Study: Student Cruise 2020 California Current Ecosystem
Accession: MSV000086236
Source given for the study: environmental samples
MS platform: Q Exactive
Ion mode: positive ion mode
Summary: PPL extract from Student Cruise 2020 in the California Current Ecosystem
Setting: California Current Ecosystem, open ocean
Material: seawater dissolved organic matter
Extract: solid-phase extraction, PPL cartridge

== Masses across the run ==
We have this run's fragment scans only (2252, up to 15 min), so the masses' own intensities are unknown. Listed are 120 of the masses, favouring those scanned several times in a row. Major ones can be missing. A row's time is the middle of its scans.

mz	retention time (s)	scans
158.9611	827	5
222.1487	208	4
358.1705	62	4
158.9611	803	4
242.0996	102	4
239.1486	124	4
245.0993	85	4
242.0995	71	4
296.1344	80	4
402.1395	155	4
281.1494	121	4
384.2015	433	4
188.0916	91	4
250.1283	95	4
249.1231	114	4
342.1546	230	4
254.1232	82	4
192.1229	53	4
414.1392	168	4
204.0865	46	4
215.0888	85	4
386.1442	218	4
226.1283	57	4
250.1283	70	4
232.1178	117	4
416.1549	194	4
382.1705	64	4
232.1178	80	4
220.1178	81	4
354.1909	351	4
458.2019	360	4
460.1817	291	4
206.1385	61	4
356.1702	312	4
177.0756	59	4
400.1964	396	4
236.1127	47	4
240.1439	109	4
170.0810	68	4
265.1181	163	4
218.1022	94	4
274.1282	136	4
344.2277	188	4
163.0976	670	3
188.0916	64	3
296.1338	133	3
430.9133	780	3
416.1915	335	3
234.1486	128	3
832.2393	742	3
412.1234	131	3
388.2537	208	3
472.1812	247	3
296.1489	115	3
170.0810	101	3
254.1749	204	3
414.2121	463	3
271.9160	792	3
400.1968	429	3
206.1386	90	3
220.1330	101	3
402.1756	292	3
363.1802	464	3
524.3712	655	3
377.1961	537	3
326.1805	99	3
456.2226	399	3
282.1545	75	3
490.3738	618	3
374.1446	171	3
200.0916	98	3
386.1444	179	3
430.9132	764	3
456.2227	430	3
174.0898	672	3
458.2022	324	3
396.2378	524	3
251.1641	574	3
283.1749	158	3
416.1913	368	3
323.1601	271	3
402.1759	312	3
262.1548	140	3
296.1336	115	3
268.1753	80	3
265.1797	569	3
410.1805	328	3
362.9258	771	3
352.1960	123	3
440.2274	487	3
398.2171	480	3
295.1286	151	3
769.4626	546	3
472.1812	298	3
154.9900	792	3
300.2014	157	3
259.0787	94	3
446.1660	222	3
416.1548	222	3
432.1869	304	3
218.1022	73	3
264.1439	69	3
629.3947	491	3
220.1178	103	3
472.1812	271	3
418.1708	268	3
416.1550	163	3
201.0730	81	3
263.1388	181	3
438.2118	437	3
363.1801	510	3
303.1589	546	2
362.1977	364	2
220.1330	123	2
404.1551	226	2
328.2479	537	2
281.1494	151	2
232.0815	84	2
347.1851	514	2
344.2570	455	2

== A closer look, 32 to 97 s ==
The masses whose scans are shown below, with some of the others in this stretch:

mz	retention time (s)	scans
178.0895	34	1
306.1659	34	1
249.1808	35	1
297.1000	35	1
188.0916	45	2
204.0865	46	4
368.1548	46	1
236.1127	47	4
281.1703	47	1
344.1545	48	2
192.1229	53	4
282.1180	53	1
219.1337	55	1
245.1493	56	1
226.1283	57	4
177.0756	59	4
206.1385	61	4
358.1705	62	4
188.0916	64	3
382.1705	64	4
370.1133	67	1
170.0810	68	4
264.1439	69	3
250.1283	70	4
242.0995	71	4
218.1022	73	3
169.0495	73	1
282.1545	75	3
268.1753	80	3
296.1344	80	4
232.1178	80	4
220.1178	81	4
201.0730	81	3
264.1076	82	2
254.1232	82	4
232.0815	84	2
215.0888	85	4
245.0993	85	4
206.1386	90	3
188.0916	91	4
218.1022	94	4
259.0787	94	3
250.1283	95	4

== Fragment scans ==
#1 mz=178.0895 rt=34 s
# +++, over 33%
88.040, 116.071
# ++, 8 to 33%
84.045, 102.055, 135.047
The ion is C7H16NO2S+. Estimated probability 0.99.
Fragment ions:
  84.045 = C4H6NO+
  88.040 = C3H6NO2+ loss of C4H10S
  102.055 = C4H8NO2+ loss of C3H8S
  116.071 = C5H10NO2+ loss of C2H6S
  135.047 = C5H11O2S+ loss of C2H5N
Ranked candidates for C7H16NO2S [M]+:
  (3-amino-4-methoxy-4-oxobutyl)-dimethylsulfanium, COC(=O)C(N)CC[S+](C)C: 0.31
  something else: 0.69

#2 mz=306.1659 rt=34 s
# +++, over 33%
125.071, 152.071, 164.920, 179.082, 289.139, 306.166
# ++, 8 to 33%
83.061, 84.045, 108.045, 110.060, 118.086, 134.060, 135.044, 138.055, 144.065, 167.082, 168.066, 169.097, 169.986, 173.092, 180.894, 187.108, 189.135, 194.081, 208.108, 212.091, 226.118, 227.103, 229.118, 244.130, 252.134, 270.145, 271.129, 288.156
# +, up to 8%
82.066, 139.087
C12H24N3O6+; most likely C12H23N3O6 as [M+H]+. No structure assigned. Estimated probability 0.92.
Fragment ions:
  82.066 = C5H8N+
  83.061 = C4H7N2+
  84.045 = C4H6NO+
  108.045 = C6H6NO+
  110.060 = C6H8NO+
  118.086 = C5H12NO2+
  125.071 = C6H9N2O+
  134.060 = C8H8NO+
  135.044 = C8H7O2+
  138.055 = C7H8NO2+
  139.087 = C7H11N2O+
  144.065 = C6H10NO3+
  152.071 = C8H10NO2+
  167.082 = C8H11N2O2+
  168.066 = C8H10NO3+
  169.097 = C8H13N2O2+
  173.092 = C7H13N2O3+
  179.082 = C9H11N2O2+
  187.108 = C8H15N2O3+
  194.081 = C10H12NO3+
  208.108 = C10H14N3O2+
  227.103 = C10H15N2O4+
  229.118 = C10H17N2O4+ loss of C2H7NO2
  244.130 = C10H18N3O4+ loss of C2H6O2
  252.134 = C12H18N3O3+ loss of 3 H2O
  270.145 = C12H20N3O4+ loss of 2 H2O
  271.129 = C12H19N2O5+ loss of H2O + NH3
  288.156 = C12H22N3O5+ loss of H2O
  306.166 = C12H24N3O6+ precursor

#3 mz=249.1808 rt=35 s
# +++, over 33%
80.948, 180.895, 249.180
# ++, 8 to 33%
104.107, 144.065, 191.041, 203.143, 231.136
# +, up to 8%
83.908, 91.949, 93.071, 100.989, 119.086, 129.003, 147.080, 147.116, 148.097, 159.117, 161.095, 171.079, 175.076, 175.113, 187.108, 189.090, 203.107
By mass alone: 104.107 C5H14NO+. Possible markers: 104.107 (choline).

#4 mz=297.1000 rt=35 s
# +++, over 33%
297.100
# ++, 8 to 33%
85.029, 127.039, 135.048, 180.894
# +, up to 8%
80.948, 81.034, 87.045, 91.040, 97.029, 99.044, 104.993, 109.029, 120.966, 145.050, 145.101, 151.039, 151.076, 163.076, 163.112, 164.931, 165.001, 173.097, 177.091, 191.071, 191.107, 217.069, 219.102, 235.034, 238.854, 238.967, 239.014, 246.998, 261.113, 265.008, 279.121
Mass differences fit C6H10O5 to 135.048. By mass alone: 163.112 C11H15O+, 151.039 C8H7O3+, 145.050 C6H9O4+, 127.039 C6H7O3+, 109.029 C6H5O2+, 97.029 C5H5O2+, 91.040 C3H7O3+, 87.045 C4H7O2+, 85.029 C4H5O2+, 81.034 C5H5O+.

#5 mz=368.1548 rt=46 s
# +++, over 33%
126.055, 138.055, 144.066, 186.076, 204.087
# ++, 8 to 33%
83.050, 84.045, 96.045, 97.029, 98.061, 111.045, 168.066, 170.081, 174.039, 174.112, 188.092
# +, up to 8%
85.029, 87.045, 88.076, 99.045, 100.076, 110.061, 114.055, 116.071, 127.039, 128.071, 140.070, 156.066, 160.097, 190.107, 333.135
C14H26NO10+; most likely C14H25NO10 as [M+H]+. No structure assigned. Estimated probability 0.96.
Fragment ions:
  83.050 = C5H7O+
  84.045 = C4H6NO+
  85.029 = C4H5O2+
  87.045 = C4H7O2+
  88.076 = C4H10NO+
  96.045 = C5H6NO+
  97.029 = C5H5O2+
  98.061 = C5H8NO+
  99.045 = C5H7O2+
  100.076 = C5H10NO+
  110.061 = C6H8NO+
  111.045 = C6H7O2+
  114.055 = C5H8NO2+
  116.071 = C5H10NO2+
  126.055 = C6H8NO2+
  127.039 = C6H7O3+
  128.071 = C6H10NO2+
  138.055 = C7H8NO2+
  140.070 = C7H10NO2+
  144.066 = C6H10NO3+
  156.066 = C7H10NO3+
  160.097 = C7H14NO3+
  168.066 = C8H10NO3+
  174.112 = C8H16NO3+
  186.076 = C8H12NO4+
  188.092 = C8H14NO4+
  190.107 = C8H16NO4+
  204.087 = C8H14NO5+

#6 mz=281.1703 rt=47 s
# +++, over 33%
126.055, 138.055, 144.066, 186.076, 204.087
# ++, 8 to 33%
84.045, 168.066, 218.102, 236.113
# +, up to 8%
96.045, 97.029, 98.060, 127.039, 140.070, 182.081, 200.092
C11H25N2O6+; most likely C11H21NO6 as [M+NH4]+. No structure assigned. Estimated probability 0.93. Class: Organooxygen compounds.
Fragment ions:
  84.045 = C4H6NO+
  96.045 = C5H6NO+
  97.029 = C5H5O2+
  98.060 = C5H8NO+
  126.055 = C6H8NO2+
  127.039 = C6H7O3+
  138.055 = C7H8NO2+
  140.070 = C7H10NO2+
  144.066 = C6H10NO3+
  168.066 = C8H10NO3+
  182.081 = C9H12NO3+
  186.076 = C8H12NO4+
  200.092 = C9H14NO4+
  204.087 = C8H14NO5+
  218.102 = C9H16NO5+
  236.113 = C9H18NO6+ loss of C2H7N
Ranked candidates for C11H21NO6 [M+NH4]+:
  CC(=O)NC1C(OC(C)C)OC(CO)C(O)C1O: 0.41
  CCCOC1OC(CO)C(O)C(O)C1NC(C)=O: 0.26
  something else: 0.33

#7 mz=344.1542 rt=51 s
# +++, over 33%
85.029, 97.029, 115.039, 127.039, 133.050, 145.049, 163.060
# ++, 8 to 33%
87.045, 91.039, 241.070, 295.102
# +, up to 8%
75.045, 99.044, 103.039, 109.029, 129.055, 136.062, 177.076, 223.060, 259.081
C12H26NO10+; most likely C12H22O10 as [M+NH4]+. No structure assigned. Estimated probability 1.00. Class: Organooxygen compounds.
Fragment ions:
  75.045 = C3H7O2+
  85.029 = C4H5O2+
  87.045 = C4H7O2+
  91.039 = C3H7O3+
  97.029 = C5H5O2+
  99.044 = C5H7O2+
  103.039 = C4H7O3+
  109.029 = C6H5O2+
  115.039 = C5H7O3+
  127.039 = C6H7O3+
  129.055 = C6H9O3+
  133.050 = C5H9O4+
  145.049 = C6H9O4+
  163.060 = C6H11O5+
  177.076 = C7H13O5+
  241.070 = C11H13O6+
  259.081 = C11H15O7+

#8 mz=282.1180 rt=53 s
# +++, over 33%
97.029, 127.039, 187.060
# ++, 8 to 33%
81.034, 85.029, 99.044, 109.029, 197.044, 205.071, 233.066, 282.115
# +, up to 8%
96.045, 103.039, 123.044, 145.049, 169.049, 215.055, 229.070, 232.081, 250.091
C10H20NO8+; most likely C10H16O8 as [M+NH4]+. No structure assigned. Estimated probability 0.99.
Fragment ions:
  81.034 = C5H5O+
  85.029 = C4H5O2+
  97.029 = C5H5O2+
  99.044 = C5H7O2+
  103.039 = C4H7O3+
  109.029 = C6H5O2+
  123.044 = C7H7O2+
  127.039 = C6H7O3+
  145.049 = C6H9O4+
  169.049 = C8H9O4+
  187.060 = C8H11O5+
  197.044 = C9H9O5+
  205.071 = C8H13O6+ loss of C2H7NO2
  215.055 = C9H11O6+
  229.070 = C10H13O6+ loss of 2 H2O + NH3
  233.066 = C9H13O7+

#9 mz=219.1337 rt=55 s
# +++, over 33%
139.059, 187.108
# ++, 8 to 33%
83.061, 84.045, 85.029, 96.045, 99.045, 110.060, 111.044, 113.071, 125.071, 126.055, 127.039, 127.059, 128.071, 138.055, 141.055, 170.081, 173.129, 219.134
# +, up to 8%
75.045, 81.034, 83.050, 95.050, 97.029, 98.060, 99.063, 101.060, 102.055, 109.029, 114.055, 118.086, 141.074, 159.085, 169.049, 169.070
The ion is C9H19N2O4+. Estimated probability 1.00.
Fragment ions:
  75.045 = C3H7O2+
  81.034 = C5H5O+
  83.050 = C5H7O+
  83.061 = C4H7N2+
  84.045 = C4H6NO+
  85.029 = C4H5O2+
  95.050 = C6H7O+
  96.045 = C5H6NO+
  97.029 = C5H5O2+
  98.060 = C5H8NO+
  99.045 = C5H7O2+
  101.060 = C5H9O2+
  102.055 = C4H8NO2+
  109.029 = C6H5O2+
  110.060 = C6H8NO+
  111.044 = C6H7O2+
  113.071 = C5H9N2O+
  114.055 = C5H8NO2+
  118.086 = C5H12NO2+
  125.071 = C6H9N2O+
  126.055 = C6H8NO2+
  127.039 = C6H7O3+
  128.071 = C6H10NO2+ loss of C3H9NO2
  138.055 = C7H8NO2+
  141.055 = C7H9O3+
  170.081 = C8H12NO3+
  173.129 = C8H17N2O2+ loss of CH2O2
  187.108 = C8H15N2O3+ loss of CH4O
  219.134 = C9H19N2O4+ precursor

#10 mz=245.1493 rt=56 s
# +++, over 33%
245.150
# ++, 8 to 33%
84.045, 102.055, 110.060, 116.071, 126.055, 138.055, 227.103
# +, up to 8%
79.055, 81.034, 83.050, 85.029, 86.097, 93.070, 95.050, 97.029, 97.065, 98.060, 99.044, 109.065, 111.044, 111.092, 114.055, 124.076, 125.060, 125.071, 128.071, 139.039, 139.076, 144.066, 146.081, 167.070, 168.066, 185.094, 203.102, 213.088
The ion is C11H21N2O4+. Estimated probability 0.99.
Fragment ions:
  79.055 = C6H7+
  81.034 = C5H5O+
  83.050 = C5H7O+
  84.045 = C4H6NO+
  85.029 = C4H5O2+
  86.097 = C5H12N+
  93.070 = C7H9+
  95.050 = C6H7O+
  97.029 = C5H5O2+
  97.065 = C6H9O+
  98.060 = C5H8NO+
  99.044 = C5H7O2+
  102.055 = C4H8NO2+
  109.065 = C7H9O+
  110.060 = C6H8NO+
  111.044 = C6H7O2+
  111.092 = C6H11N2+
  114.055 = C5H8NO2+
  116.071 = C5H10NO2+
  124.076 = C7H10NO+
  125.060 = C7H9O2+
  125.071 = C6H9N2O+
  126.055 = C6H8NO2+
  128.071 = C6H10NO2+
  139.076 = C8H11O2+
  144.066 = C6H10NO3+
  146.081 = C6H12NO3+ loss of C5H9NO
  167.070 = C9H11O3+
  168.066 = C8H10NO3+
  203.102 = C8H15N2O4+ loss of C3H6
  245.150 = C11H21N2O4+ precursor

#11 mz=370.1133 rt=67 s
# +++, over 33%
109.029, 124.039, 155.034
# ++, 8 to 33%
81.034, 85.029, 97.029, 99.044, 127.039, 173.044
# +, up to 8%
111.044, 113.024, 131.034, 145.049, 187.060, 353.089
The ion is C16H20NO9+. Estimated probability 1.00.
Fragment ions:
  81.034 = C5H5O+
  85.029 = C4H5O2+
  97.029 = C5H5O2+
  99.044 = C5H7O2+
  109.029 = C6H5O2+
  111.044 = C6H7O2+
  113.024 = C5H5O3+
  124.039 = C6H6NO2+
  127.039 = C6H7O3+
  131.034 = C5H7O4+
  145.049 = C6H9O4+
  155.034 = C7H7O4+
  173.044 = C7H9O5+
  187.060 = C8H11O5+
  353.089 = C16H17O9+ loss of NH3

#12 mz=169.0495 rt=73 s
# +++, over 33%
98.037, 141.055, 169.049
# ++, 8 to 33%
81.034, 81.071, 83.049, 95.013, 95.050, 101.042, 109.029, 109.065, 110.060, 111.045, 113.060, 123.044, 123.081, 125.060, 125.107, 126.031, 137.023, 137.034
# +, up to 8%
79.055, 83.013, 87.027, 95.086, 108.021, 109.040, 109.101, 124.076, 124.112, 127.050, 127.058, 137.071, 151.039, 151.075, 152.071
The ion is C8H9O4+. May be an in-source fragment. Estimated probability 1.00.
Fragment ions:
  79.055 = C6H7+ loss of C2H2O4
  81.034 = C5H5O+ loss of C3H4O3
  81.071 = C6H9+ loss of C2O4
  83.013 = C4H3O2+ loss of C4H6O2
  83.049 = C5H7O+ loss of C3H2O3
  95.013 = C5H3O2+ loss of C3H6O2
  95.050 = C6H7O+ loss of C2H2O3
  109.029 = C6H5O2+ loss of C2H4O2
  111.045 = C6H7O2+ loss of C2H2O2
  113.060 = C6H9O2+ loss of C2O2
  123.044 = C7H7O2+ loss of CH2O2
  125.060 = C7H9O2+ loss of CO2
  126.031 = C6H6O3+•
  137.023 = C7H5O3+ loss of CH4O
  141.055 = C7H9O3+ loss of CO
  151.039 = C8H7O3+ loss of H2O
  169.049 = C8H9O4+ precursor

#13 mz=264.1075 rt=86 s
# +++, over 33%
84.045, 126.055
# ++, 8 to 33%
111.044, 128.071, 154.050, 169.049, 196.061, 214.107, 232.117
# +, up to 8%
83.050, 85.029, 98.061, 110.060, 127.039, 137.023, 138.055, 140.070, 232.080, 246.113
C10H18NO7+; most likely C10H17NO7 as [M+H]+. No structure assigned. Estimated probability 0.90.
Fragment ions:
  83.050 = C5H7O+
  84.045 = C4H6NO+
  85.029 = C4H5O2+
  98.061 = C5H8NO+
  110.060 = C6H8NO+
  111.044 = C6H7O2+
  126.055 = C6H8NO2+
  127.039 = C6H7O3+
  128.071 = C6H10NO2+
  137.023 = C7H5O3+
  138.055 = C7H8NO2+
  140.070 = C7H10NO2+
  154.050 = C7H8NO3+
  169.049 = C8H9O4+
  196.061 = C9H10NO4+

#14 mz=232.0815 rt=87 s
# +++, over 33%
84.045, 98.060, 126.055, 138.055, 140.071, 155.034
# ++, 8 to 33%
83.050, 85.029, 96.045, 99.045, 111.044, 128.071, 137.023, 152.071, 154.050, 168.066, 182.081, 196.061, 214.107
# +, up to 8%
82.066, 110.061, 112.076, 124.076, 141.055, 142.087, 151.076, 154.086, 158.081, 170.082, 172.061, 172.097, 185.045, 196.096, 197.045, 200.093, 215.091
The ion is C9H14NO6+. Estimated probability 1.00.
Fragment ions:
  82.066 = C5H8N+
  83.050 = C5H7O+
  84.045 = C4H6NO+
  85.029 = C4H5O2+
  96.045 = C5H6NO+
  98.060 = C5H8NO+
  99.045 = C5H7O2+
  110.061 = C6H8NO+
  111.044 = C6H7O2+
  112.076 = C6H10NO+
  124.076 = C7H10NO+
  126.055 = C6H8NO2+
  128.071 = C6H10NO2+
  137.023 = C7H5O3+
  138.055 = C7H8NO2+ loss of C2H6O4
  140.071 = C7H10NO2+ loss of C2H4O4
  141.055 = C7H9O3+ loss of C2H5NO3
  142.087 = C7H12NO2+ loss of C2H2O4
  152.071 = C8H10NO2+ loss of CH4O4
  154.050 = C7H8NO3+ loss of C2H6O3
  154.086 = C8H12NO2+ loss of CH2O4
  155.034 = C7H7O4+ loss of C2H7NO2
  158.081 = C7H12NO3+ loss of C2H2O3
  168.066 = C8H10NO3+ loss of CH2O2 + H2O
  170.082 = C8H12NO3+ loss of CH2O3
  172.061 = C7H10NO4+ loss of C2H4O2
  185.045 = C8H9O5+ loss of CH5NO
  196.061 = C9H10NO4+ loss of 2 H2O
  197.045 = C9H9O5+ loss of H2O + NH3

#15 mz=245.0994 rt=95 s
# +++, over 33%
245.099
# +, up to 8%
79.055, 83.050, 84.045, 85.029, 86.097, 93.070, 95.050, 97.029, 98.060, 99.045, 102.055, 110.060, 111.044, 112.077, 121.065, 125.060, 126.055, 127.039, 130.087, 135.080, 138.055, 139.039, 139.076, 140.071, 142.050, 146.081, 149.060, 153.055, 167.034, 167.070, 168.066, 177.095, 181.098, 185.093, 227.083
By mass alone: 168.066 C8H10NO3+, 140.071 C7H10NO2+, 138.055 C7H8NO2+, 135.080 C9H11O+, 126.055 C6H8NO2+, 121.065 C8H9O+, 110.060 C6H8NO+, 102.055 C4H8NO2+, 98.060 C5H8NO+, 95.050 C6H7O+, 93.070 C7H9+, 83.050 C5H7O+, 79.055 C6H7+.

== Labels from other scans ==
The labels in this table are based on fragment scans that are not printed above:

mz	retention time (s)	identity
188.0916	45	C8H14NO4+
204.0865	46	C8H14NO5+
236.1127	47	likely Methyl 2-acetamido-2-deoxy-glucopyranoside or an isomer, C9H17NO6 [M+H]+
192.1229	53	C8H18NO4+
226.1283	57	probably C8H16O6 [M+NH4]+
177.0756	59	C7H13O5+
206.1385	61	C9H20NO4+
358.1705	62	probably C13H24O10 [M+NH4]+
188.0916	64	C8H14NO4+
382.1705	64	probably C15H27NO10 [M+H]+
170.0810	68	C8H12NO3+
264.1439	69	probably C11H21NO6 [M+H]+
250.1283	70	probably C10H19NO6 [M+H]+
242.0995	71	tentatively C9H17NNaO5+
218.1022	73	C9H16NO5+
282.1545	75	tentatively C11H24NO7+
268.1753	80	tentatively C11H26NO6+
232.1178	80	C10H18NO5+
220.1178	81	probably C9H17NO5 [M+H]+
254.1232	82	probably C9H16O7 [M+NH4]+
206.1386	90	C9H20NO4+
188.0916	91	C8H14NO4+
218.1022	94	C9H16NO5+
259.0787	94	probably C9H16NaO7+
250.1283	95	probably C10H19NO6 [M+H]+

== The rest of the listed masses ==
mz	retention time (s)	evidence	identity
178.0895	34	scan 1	C7H16NO2S+
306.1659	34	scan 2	probably C12H23N3O6 [M+H]+
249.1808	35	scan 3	not assigned
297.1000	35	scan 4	not assigned
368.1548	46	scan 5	probably C14H25NO10 [M+H]+
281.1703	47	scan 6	probably C11H21NO6 [M+NH4]+
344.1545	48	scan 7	probably C12H22O10 [M+NH4]+
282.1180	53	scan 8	probably C10H16O8 [M+NH4]+
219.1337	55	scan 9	C9H19N2O4+
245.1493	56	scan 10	C11H21N2O4+
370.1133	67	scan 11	C16H20NO9+
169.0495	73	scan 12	C8H9O4+
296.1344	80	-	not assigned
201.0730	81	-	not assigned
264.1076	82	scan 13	probably C10H17NO7 [M+H]+
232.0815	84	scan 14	C9H14NO6+
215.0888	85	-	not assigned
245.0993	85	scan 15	not assigned